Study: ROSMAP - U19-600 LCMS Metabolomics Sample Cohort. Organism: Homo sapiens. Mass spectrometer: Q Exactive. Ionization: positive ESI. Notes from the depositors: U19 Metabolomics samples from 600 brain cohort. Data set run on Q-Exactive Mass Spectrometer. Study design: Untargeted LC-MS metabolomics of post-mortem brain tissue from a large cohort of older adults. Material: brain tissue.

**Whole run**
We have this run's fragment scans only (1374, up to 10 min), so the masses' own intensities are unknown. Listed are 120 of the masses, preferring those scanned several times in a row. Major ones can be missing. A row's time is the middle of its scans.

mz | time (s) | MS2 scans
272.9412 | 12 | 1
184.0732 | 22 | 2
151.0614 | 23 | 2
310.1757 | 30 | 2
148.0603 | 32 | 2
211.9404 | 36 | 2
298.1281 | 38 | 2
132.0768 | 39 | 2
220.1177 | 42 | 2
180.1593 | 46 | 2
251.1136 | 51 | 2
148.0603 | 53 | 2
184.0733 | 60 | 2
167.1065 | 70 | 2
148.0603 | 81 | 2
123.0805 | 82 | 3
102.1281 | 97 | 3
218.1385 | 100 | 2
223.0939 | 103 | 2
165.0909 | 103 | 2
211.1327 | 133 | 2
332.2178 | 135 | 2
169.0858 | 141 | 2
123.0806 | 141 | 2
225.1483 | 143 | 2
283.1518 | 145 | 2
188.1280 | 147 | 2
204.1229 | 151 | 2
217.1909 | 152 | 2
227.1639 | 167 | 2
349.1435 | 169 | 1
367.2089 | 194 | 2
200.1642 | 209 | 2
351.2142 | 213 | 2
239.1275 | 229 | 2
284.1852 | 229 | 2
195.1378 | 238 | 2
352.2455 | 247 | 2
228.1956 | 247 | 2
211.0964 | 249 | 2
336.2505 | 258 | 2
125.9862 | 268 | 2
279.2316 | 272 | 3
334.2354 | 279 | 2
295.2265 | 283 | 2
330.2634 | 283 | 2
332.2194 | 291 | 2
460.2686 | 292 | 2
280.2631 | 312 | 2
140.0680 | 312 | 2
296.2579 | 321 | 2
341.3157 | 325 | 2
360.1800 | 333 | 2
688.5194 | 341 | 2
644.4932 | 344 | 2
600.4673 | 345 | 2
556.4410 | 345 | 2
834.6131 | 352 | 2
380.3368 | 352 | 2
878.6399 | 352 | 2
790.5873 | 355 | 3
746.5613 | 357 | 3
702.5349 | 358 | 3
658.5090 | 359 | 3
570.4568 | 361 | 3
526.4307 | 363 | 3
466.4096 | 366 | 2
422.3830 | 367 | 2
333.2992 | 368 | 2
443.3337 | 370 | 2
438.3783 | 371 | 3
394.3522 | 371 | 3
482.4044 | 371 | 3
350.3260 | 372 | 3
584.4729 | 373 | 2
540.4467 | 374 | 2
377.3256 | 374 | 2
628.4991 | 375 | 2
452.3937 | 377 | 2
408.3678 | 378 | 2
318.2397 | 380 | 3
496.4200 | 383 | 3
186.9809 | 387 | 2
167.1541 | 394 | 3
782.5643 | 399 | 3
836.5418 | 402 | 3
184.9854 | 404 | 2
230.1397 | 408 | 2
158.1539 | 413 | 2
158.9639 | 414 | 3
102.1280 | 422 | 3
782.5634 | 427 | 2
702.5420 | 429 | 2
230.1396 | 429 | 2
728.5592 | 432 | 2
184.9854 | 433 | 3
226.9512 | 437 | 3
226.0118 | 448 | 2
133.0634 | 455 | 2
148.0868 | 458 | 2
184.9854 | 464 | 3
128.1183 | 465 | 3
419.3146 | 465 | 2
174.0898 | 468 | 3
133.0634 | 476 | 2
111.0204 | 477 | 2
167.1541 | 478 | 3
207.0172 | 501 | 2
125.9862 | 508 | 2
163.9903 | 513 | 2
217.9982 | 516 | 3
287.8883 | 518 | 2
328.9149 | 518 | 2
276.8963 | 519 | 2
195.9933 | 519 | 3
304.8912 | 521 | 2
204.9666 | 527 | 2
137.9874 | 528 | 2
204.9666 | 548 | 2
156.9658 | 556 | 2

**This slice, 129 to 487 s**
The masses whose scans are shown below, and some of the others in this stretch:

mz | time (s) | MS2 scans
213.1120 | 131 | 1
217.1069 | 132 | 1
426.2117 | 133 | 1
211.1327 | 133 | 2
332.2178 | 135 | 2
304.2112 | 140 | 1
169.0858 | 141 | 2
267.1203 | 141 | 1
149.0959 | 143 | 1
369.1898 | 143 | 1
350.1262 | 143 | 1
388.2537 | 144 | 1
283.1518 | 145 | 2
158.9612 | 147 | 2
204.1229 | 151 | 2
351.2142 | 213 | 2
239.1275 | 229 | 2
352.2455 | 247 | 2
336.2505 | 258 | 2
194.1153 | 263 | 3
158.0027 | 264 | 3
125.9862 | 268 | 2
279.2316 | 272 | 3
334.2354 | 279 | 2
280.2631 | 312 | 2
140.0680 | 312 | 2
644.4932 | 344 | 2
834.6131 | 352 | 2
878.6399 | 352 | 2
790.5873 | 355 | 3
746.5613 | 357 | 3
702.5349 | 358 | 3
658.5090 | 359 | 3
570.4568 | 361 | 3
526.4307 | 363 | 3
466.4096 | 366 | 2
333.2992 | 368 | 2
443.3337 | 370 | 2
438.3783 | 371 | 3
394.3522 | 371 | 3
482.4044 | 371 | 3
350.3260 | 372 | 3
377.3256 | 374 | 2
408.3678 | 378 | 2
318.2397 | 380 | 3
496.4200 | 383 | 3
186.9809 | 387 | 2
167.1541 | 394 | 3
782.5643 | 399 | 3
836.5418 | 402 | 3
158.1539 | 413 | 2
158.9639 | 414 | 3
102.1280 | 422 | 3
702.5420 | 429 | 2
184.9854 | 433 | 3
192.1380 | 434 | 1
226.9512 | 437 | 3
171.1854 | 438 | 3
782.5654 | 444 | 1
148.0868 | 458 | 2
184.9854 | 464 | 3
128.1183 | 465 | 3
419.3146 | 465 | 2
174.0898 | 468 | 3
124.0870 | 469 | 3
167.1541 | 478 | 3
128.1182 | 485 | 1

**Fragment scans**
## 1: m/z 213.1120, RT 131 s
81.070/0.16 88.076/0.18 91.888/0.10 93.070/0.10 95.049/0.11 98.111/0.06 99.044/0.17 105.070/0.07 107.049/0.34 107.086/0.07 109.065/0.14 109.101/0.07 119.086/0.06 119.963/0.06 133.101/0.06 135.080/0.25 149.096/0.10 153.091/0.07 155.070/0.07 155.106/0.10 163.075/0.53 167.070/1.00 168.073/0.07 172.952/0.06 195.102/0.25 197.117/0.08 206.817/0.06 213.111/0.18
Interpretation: Tentatively 4-(3-hydroxypropyl)-2,6-dimethoxyphenol, COc1cc(CCCO)cc(OC)c1O (C11H16O4, [M+H]+). Estimated probability 0.63. Likely class: Phenols.
Candidates for C11H16O4 [M+H]+, with the chance of each: 4-(3-hydroxypropyl)-2,6-dimethoxyphenol, COc1cc(CCCO)cc(OC)c1O 0.63; not listed 0.37
Assigned peaks: 81.070 C6H9+; 93.070 C7H9+; 95.049 C6H7O+; 99.044 C5H7O2+; 105.070 C8H9+; 107.049 C7H7O+; 107.086 C8H11+; 109.065 C7H9O+; 109.101 C8H13+; 119.086 C9H11+; 133.101 C10H13+; 135.080 C9H11O+; 149.096 C10H13O+; 153.091 C9H13O2+; 155.070 C8H11O3+; 155.106 C9H15O2+; 163.075 C10H11O2+; 167.070 C9H11O3+; 195.102 C11H15O3+; 213.111 C11H17O4+ precursor

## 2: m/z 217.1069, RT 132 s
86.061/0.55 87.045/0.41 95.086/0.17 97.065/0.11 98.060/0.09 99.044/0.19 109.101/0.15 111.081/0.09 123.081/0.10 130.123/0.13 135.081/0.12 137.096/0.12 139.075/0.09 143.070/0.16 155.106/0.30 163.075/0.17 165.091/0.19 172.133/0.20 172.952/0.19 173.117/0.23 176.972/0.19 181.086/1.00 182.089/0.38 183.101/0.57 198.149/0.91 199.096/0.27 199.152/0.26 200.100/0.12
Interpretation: Ion C10H17O5+, likely [M+H]+ of C10H16O5; structure open.

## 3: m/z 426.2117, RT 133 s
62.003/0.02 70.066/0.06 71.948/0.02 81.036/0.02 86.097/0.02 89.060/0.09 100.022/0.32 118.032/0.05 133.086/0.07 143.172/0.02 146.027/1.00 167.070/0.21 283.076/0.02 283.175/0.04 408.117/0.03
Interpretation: Ion formula probably C21H32NO8+. This scan alone may not settle the call. Much of the strong signal is not assigned to this ion.

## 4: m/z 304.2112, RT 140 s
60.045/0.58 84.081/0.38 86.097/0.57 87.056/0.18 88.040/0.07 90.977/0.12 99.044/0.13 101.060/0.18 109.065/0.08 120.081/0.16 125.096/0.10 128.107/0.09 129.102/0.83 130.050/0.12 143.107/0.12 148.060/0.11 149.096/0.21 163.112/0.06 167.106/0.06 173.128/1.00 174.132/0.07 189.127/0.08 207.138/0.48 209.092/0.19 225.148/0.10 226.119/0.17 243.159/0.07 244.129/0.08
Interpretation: Ion formula probably C15H30NO5+. This scan alone may not settle the call. Estimated probability 0.80.
Assigned peaks: 99.044 C5H7O2+; 101.060 C5H9O2+; 109.065 C7H9O+; 125.096 C8H13O+; 143.107 C8H15O2+; 149.096 C10H13O+; 163.112 C11H15O+; 167.106 C10H15O2+; 189.127 C13H17O+; 207.138 C13H19O2+; 225.148 C13H21O3+; 243.159 C13H23O4+

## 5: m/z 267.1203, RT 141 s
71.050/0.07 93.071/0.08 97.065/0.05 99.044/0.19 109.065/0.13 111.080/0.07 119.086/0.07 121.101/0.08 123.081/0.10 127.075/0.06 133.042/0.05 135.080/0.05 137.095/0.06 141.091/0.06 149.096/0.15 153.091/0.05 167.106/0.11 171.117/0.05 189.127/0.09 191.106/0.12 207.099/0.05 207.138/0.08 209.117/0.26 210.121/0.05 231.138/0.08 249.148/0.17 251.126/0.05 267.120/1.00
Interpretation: Ion C12H20NaO5+, likely [M+Na]+ of C12H20O5; structure open. Estimated probability 0.80.
Assigned peaks: 71.050 C4H7O+; 93.071 C7H9+; 97.065 C6H9O+; 99.044 C5H7O2+; 109.065 C7H9O+; 111.080 C7H11O+; 119.086 C9H11+; 121.101 C9H13+; 123.081 C8H11O+; 127.075 C7H11O2+; 135.080 C9H11O+; 137.095 C9H13O+; 141.091 C8H13O2+; 149.096 C10H13O+; 153.091 C9H13O2+; 167.106 C10H15O2+; 191.106 C12H15O2+; 207.099 C10H16NaO3+; 209.117 C12H17O3+; 267.120 C12H20NaO5+ precursor

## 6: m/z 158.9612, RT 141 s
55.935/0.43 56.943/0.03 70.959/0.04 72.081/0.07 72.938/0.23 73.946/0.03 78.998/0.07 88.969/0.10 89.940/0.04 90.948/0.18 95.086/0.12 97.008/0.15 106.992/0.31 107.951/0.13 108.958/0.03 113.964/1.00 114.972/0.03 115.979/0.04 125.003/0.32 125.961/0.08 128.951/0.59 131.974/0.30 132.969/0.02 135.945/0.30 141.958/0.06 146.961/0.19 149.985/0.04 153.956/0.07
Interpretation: Likely inorganic or metal-containing ion. Estimated probability 0.80.

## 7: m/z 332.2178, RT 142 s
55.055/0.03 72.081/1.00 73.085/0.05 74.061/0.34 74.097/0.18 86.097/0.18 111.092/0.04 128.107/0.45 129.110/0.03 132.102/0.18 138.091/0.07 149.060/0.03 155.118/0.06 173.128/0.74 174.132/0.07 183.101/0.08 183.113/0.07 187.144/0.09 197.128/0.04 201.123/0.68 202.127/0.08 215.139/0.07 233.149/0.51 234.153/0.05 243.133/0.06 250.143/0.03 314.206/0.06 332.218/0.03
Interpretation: Ion C15H30N3O5+, likely [M+H]+ of C15H29N3O5; structure open. Estimated probability 0.98. Likely class: Polypeptides.
Candidates for C15H29N3O5 [M+H]+, with the chance of each: Val-Thr-Leu, CC(C)CC(NC(=O)C(NC(=O)C(N)C(C)C)C(C)O)C(=O)O 0.16; Val-Thr-Ile, CCC(C)C(NC(=O)C(NC(=O)C(N)C(C)C)C(C)O)C(=O)O 0.06; not listed 0.78
Assigned peaks: 72.081 C4H10N+; 74.061 C3H8NO+; 74.097 C4H12N+; 86.097 C5H12N+; 128.107 C7H14NO+; 132.102 C6H14NO2+; 138.091 C8H12NO+; 155.118 C8H15N2O+; 173.128 C8H17N2O2+; 183.101 C10H15O3+; 183.113 C9H15N2O2+; 187.144 C9H19N2O2+; 197.128 C10H17N2O2+; 201.123 C9H17N2O3+; 215.139 C10H19N2O3+; 233.149 C10H21N2O4+; 243.133 C11H19N2O4+; 332.218 C15H30N3O5+ precursor

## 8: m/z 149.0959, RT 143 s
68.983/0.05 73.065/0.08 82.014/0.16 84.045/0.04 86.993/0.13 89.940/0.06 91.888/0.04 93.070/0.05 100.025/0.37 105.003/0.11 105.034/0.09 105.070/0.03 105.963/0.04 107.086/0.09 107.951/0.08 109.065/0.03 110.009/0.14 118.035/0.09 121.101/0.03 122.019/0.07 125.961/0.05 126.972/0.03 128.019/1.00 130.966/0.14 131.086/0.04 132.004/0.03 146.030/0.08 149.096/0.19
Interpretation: Ion formula probably C10H13O+. Much of the strong signal is not assigned to this ion.

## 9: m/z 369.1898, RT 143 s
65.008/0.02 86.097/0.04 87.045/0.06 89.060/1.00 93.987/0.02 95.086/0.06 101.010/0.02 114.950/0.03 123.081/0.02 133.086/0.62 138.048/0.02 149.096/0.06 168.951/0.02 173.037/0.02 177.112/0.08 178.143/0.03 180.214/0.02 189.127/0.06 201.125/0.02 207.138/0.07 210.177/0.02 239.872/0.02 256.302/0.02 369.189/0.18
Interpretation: Ion formula probably C19H29O7+. Another ion of the same compound would help confirm this. Estimated probability 0.55.
Assigned peaks: 87.045 C4H7O2+; 89.060 C4H9O2+; 95.086 C7H11+; 133.086 C6H13O3+; 149.096 C10H13O+; 177.112 C8H17O4+; 189.127 C13H17O+; 207.138 C13H19O2+; 369.189 C19H29O7+ precursor

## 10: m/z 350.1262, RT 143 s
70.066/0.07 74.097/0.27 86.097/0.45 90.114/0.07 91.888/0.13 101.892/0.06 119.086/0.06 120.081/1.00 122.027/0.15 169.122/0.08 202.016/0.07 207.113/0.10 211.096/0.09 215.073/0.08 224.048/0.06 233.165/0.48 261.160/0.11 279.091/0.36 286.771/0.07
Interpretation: Fragments with one fitting formula: 169.122 C10H17O2+, 120.081 C8H10N+, 119.086 C9H11+, 86.097 C5H12N+, 70.066 C4H8N+. Possible markers: 120.081 (phenylalanine immonium), 86.097 (leucine or isoleucine immonium). Candidate ion formulas, none certain: C17H21ClN3O3+ 0.42; C16H21N3O4P+ 0.16.

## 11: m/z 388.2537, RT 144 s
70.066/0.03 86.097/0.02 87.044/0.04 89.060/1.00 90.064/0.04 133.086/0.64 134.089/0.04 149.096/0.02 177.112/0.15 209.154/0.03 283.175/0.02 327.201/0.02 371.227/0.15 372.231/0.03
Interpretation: [M+NH4]+ of C16H34O9, probably Octaethylene glycol, OCCOCCOCCOCCOCCOCCOCCOCCO. Estimated probability 0.89. Likely class: Organooxygen compounds.
Candidates for C16H34O9 [M+NH4]+, with the chance of each: Octaethylene glycol, OCCOCCOCCOCCOCCOCCOCCOCCO 0.89; not listed 0.11
Assigned peaks: 89.060 C4H9O2+; 133.086 C6H13O3+; 177.112 C8H17O4+; 371.227 C16H35O9+

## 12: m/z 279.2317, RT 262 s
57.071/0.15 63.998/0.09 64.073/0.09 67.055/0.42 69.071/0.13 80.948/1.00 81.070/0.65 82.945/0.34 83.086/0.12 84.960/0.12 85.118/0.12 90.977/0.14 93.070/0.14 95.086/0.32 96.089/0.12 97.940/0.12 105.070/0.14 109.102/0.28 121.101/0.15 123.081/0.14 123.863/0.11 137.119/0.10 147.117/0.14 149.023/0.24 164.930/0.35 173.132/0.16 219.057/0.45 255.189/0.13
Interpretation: Ion formula C18H31O2+; adduct and structure open.

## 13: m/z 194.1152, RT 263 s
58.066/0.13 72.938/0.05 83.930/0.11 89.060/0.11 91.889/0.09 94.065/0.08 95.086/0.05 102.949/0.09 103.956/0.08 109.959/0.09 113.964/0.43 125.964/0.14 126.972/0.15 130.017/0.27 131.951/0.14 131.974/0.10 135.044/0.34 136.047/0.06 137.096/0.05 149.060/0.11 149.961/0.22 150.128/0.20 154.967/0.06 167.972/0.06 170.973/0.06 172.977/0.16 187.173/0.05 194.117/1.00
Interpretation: Likely inorganic or metal-containing ion. This scan alone may not settle the call. Estimated probability 0.78.

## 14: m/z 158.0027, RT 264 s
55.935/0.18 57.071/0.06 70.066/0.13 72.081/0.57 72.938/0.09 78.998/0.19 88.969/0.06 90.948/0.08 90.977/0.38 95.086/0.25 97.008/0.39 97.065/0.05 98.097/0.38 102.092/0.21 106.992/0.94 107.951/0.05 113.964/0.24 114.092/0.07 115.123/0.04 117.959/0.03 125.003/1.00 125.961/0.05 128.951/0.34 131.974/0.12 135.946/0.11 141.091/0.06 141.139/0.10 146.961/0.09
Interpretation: No confident match or formula.

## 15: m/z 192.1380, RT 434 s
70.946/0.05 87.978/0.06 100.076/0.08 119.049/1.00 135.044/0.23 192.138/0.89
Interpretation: Ion formula C12H18NO+; adduct and structure open. Estimated probability 1.00.
Assigned peaks: 100.076 C5H10NO+; 119.049 C8H7O+; 192.138 C12H18NO+ precursor

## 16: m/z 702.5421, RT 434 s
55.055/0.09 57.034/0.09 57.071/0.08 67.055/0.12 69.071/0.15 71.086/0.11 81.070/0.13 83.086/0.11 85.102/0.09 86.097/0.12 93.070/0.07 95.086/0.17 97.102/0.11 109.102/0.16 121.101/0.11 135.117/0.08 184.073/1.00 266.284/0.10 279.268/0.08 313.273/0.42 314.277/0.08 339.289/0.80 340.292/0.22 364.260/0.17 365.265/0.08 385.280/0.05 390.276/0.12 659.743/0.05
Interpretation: Ion formula C39H77NO7P+; adduct and structure open. Estimated probability 0.97. Likely class: Glycerophospholipids.
Assigned peaks: 55.055 C4H7+; 57.034 C3H5O+; 57.071 C4H9+; 67.055 C5H7+; 69.071 C5H9+; 71.086 C5H11+; 81.070 C6H9+; 83.086 C6H11+; 85.102 C6H13+; 86.097 C5H12N+; 93.070 C7H9+; 95.086 C7H11+; 97.102 C7H13+; 109.102 C8H13+; 121.101 C9H13+; 135.117 C10H15+; 184.073 C5H15NO4P+; 279.268 C19H35O+; 313.273 C19H37O3+; 390.276 C20H41NO4P+

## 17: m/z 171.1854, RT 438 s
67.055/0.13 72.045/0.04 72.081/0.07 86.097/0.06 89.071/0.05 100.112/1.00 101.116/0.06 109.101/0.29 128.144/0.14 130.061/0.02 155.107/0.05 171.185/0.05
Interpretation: Ion C10H23N2+, likely [M+H]+ of C10H22N2; structure open. Estimated probability 0.91.
Assigned peaks: 67.055 C5H7+; 72.081 C4H10N+; 86.097 C5H12N+; 100.112 C6H14N+; 128.144 C8H18N+; 171.185 C10H23N2+ precursor

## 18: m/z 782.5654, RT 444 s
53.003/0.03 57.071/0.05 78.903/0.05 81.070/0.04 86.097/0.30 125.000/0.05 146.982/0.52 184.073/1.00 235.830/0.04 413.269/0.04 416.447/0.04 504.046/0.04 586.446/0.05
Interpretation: Ion formula C42H82NNaO8P+; adduct and structure open. Estimated probability 0.95. Likely class: Glycerophospholipids.
Assigned peaks: 57.071 C4H9+; 81.070 C6H9+; 86.097 C5H12N+; 146.982 C2H5NaO4P+; 413.269 C26H37O4+

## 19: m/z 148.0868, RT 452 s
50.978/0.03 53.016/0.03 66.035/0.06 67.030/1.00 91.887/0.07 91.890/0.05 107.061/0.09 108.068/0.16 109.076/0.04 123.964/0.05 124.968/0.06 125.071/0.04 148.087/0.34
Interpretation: Ion formula C8H10N3+; adduct and structure open. Estimated probability 1.00.
Candidates for C8H9N3 [M+H]+, with the chance of each: 5,7-dimethylimidazo[1,2-a]pyrimidine, Cc1cc(C)n2ccnc2n1 0.19; not listed 0.81
Assigned peaks: 66.035 C4H4N+; 67.030 C3H3N2+; 107.061 C6H7N2+; 108.068 C6H8N2+•; 109.076 C6H9N2+; 148.087 C8H10N3+ precursor

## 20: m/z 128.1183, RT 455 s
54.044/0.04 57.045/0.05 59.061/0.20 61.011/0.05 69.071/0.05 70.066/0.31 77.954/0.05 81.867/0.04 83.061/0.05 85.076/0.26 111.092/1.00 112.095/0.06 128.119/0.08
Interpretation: Ion formula C6H14N3+; adduct and structure open. Estimated probability 1.00.
Candidates for C6H13N3 [M+H]+, with the chance of each: 2-(2-methyl-4,5-dihydroimidazol-1-yl)ethanamine, CC1=NCCN1CCN 0.10; not listed 0.90
Assigned peaks: 57.045 C2H5N2+; 59.061 C2H7N2+; 69.071 C5H9+; 70.066 C4H8N+; 83.061 C4H7N2+; 85.076 C4H9N2+; 111.092 C6H11N2+; 128.119 C6H14N3+ precursor

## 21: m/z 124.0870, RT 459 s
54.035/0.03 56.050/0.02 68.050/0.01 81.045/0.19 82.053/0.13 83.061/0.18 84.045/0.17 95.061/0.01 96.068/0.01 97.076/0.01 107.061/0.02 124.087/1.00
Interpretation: Ion formula C6H10N3+; adduct and structure open. Estimated probability 1.00.
Assigned peaks: 54.035 C3H4N+; 56.050 C3H6N+; 68.050 C4H6N+; 81.045 C4H5N2+; 83.061 C4H7N2+; 95.061 C5H7N2+; 97.076 C5H9N2+; 107.061 C6H7N2+; 124.087 C6H10N3+ precursor

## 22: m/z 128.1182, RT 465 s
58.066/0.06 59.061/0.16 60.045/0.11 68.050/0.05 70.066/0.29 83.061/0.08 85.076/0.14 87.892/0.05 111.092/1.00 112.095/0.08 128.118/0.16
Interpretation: Ion formula C6H14N3+; adduct and structure open. Estimated probability 1.00.
Candidates for C6H13N3 [M+H]+, with the chance of each: 2-(2-methyl-4,5-dihydroimidazol-1-yl)ethanamine, CC1=NCCN1CCN 0.10; not listed 0.90
Assigned peaks: 58.066 C3H8N+; 59.061 C2H7N2+; 68.050 C4H6N+; 70.066 C4H8N+; 83.061 C4H7N2+; 85.076 C4H9N2+; 111.092 C6H11N2+; 128.118 C6H14N3+ precursor

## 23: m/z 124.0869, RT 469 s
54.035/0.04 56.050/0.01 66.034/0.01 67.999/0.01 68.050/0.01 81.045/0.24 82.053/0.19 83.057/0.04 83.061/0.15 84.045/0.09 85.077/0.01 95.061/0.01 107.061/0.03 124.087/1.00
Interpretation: Ion formula C6H10N3+; adduct and structure open. Estimated probability 1.00.
Assigned peaks: 54.035 C3H4N+; 56.050 C3H6N+; 68.050 C4H6N+; 81.045 C4H5N2+; 83.061 C4H7N2+; 95.061 C5H7N2+; 107.061 C6H7N2+; 124.087 C6H10N3+ precursor

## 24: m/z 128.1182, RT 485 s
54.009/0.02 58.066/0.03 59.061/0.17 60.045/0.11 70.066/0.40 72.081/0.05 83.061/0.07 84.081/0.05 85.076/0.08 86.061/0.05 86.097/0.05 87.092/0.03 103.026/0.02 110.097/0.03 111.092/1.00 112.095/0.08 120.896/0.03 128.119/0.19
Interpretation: Ion formula C6H14N3+; adduct and structure open. Estimated probability 1.00.
Candidates for C6H13N3 [M+H]+, with the chance of each: 2-(2-methyl-4,5-dihydroimidazol-1-yl)ethanamine, CC1=NCCN1CCN 0.10; not listed 0.90
Assigned peaks: 59.061 C2H7N2+; 70.066 C4H8N+; 72.081 C4H10N+; 83.061 C4H7N2+; 84.081 C5H10N+; 85.076 C4H9N2+; 86.097 C5H12N+; 111.092 C6H11N2+; 128.119 C6H14N3+ precursor

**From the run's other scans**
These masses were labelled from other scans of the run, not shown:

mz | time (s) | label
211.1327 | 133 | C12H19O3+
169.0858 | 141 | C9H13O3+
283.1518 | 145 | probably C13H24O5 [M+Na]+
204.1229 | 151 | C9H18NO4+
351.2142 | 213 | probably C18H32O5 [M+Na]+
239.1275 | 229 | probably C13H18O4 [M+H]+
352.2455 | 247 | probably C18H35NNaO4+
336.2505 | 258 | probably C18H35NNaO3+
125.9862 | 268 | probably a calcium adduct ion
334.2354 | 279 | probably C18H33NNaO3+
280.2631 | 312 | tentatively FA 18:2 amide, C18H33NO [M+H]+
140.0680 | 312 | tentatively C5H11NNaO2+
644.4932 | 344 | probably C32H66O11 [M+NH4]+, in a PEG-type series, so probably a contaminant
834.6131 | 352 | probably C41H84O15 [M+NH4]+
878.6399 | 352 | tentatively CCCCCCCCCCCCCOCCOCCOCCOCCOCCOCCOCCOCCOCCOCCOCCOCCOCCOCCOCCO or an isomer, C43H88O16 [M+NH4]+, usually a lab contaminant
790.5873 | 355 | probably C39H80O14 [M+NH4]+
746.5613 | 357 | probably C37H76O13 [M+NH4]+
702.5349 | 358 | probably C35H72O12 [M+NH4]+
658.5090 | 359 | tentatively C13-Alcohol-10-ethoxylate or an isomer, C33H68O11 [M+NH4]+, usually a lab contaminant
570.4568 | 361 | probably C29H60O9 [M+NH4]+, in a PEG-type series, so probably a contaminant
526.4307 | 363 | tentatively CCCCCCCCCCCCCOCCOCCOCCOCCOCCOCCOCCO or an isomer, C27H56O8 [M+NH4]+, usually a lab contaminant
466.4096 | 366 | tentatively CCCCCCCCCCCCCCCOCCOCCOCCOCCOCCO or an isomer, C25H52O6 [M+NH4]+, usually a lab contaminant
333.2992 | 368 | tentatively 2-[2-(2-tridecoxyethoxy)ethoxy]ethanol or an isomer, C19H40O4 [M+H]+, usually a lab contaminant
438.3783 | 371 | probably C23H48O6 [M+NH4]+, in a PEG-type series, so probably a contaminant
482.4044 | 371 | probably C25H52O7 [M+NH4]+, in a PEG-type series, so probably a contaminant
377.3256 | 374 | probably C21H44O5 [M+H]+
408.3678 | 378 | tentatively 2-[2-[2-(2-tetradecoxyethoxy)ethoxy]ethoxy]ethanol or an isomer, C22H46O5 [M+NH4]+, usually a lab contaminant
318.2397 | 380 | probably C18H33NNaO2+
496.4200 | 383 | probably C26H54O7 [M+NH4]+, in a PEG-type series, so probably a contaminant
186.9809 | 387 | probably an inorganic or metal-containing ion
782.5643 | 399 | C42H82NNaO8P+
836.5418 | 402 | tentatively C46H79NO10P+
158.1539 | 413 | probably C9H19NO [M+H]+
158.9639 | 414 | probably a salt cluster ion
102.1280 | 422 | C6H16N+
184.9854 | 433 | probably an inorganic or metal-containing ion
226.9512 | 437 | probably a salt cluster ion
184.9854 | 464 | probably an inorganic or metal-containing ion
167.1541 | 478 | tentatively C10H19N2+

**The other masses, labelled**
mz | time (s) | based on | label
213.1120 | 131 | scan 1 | tentatively 4-(3-hydroxypropyl)-2,6-dimethoxyphenol, C11H16O4 [M+H]+
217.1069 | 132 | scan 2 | probably C10H16O5 [M+H]+
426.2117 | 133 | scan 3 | tentatively C21H32NO8+ (the spectrum may be mixed)
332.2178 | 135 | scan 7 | probably C15H29N3O5 [M+H]+
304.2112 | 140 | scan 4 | tentatively C15H30NO5+
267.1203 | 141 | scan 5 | probably C12H20O5 [M+Na]+
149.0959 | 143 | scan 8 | tentatively C10H13O+ (the spectrum may be mixed)
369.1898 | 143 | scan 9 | tentatively C19H29O7+
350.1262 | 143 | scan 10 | unknown
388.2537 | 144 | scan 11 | likely Octaethylene glycol, C16H34O9 [M+NH4]+, usually a lab contaminant
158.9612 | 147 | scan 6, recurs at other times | probably an inorganic or metal-containing ion (perhaps background, or a peak's tail)
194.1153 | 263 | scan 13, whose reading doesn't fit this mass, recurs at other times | unknown (perhaps background, or a peak's tail)
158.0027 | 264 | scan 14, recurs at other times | unknown (perhaps background, or a peak's tail)
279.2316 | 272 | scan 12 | probably C18H31O2+
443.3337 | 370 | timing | probably [M+Na]+ of the molecule that gives 438.3783 (C23H48O6), in a PEG-type series, so probably a contaminant
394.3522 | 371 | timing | probably [M+NH4]+ of the molecule that gives 377.3256 (C21H44O5)
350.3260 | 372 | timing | probably [M+NH4]+ of the molecule that gives 333.2992 (tentatively 2-[2-(2-tridecoxyethoxy)ethoxy]ethanol or an isomer), usually a lab contaminant
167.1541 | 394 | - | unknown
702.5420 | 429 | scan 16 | C39H77NO7P+
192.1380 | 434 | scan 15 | C12H18NO+
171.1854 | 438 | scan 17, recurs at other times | probably C10H22N2 [M+H]+ (perhaps background, or a peak's tail)
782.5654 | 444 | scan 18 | C42H82NNaO8P+
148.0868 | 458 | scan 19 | C8H10N3+
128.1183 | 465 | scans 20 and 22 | C6H14N3+
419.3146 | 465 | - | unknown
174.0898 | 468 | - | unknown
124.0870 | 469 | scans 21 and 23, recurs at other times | C6H10N3+ (perhaps background, or a peak's tail)
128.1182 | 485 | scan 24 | C6H14N3+

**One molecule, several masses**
- At 368 s, 2 masses probably come from one molecule, tentatively 2-[2-(2-tridecoxyethoxy)ethoxy]ethanol or an isomer (C19H40O4), usually a lab contaminant: 333.2992 [M+H]+ and 350.3260 [M+NH4]+.
- At 371 s, 2 masses probably come from one molecule, C23H48O6, in a PEG-type series, so probably a contaminant: 438.3783 [M+NH4]+ and 443.3337 [M+Na]+.
- At 374 s, 2 masses probably come from one molecule, C21H44O5: 377.3256 [M+H]+ and 394.3522 [M+NH4]+.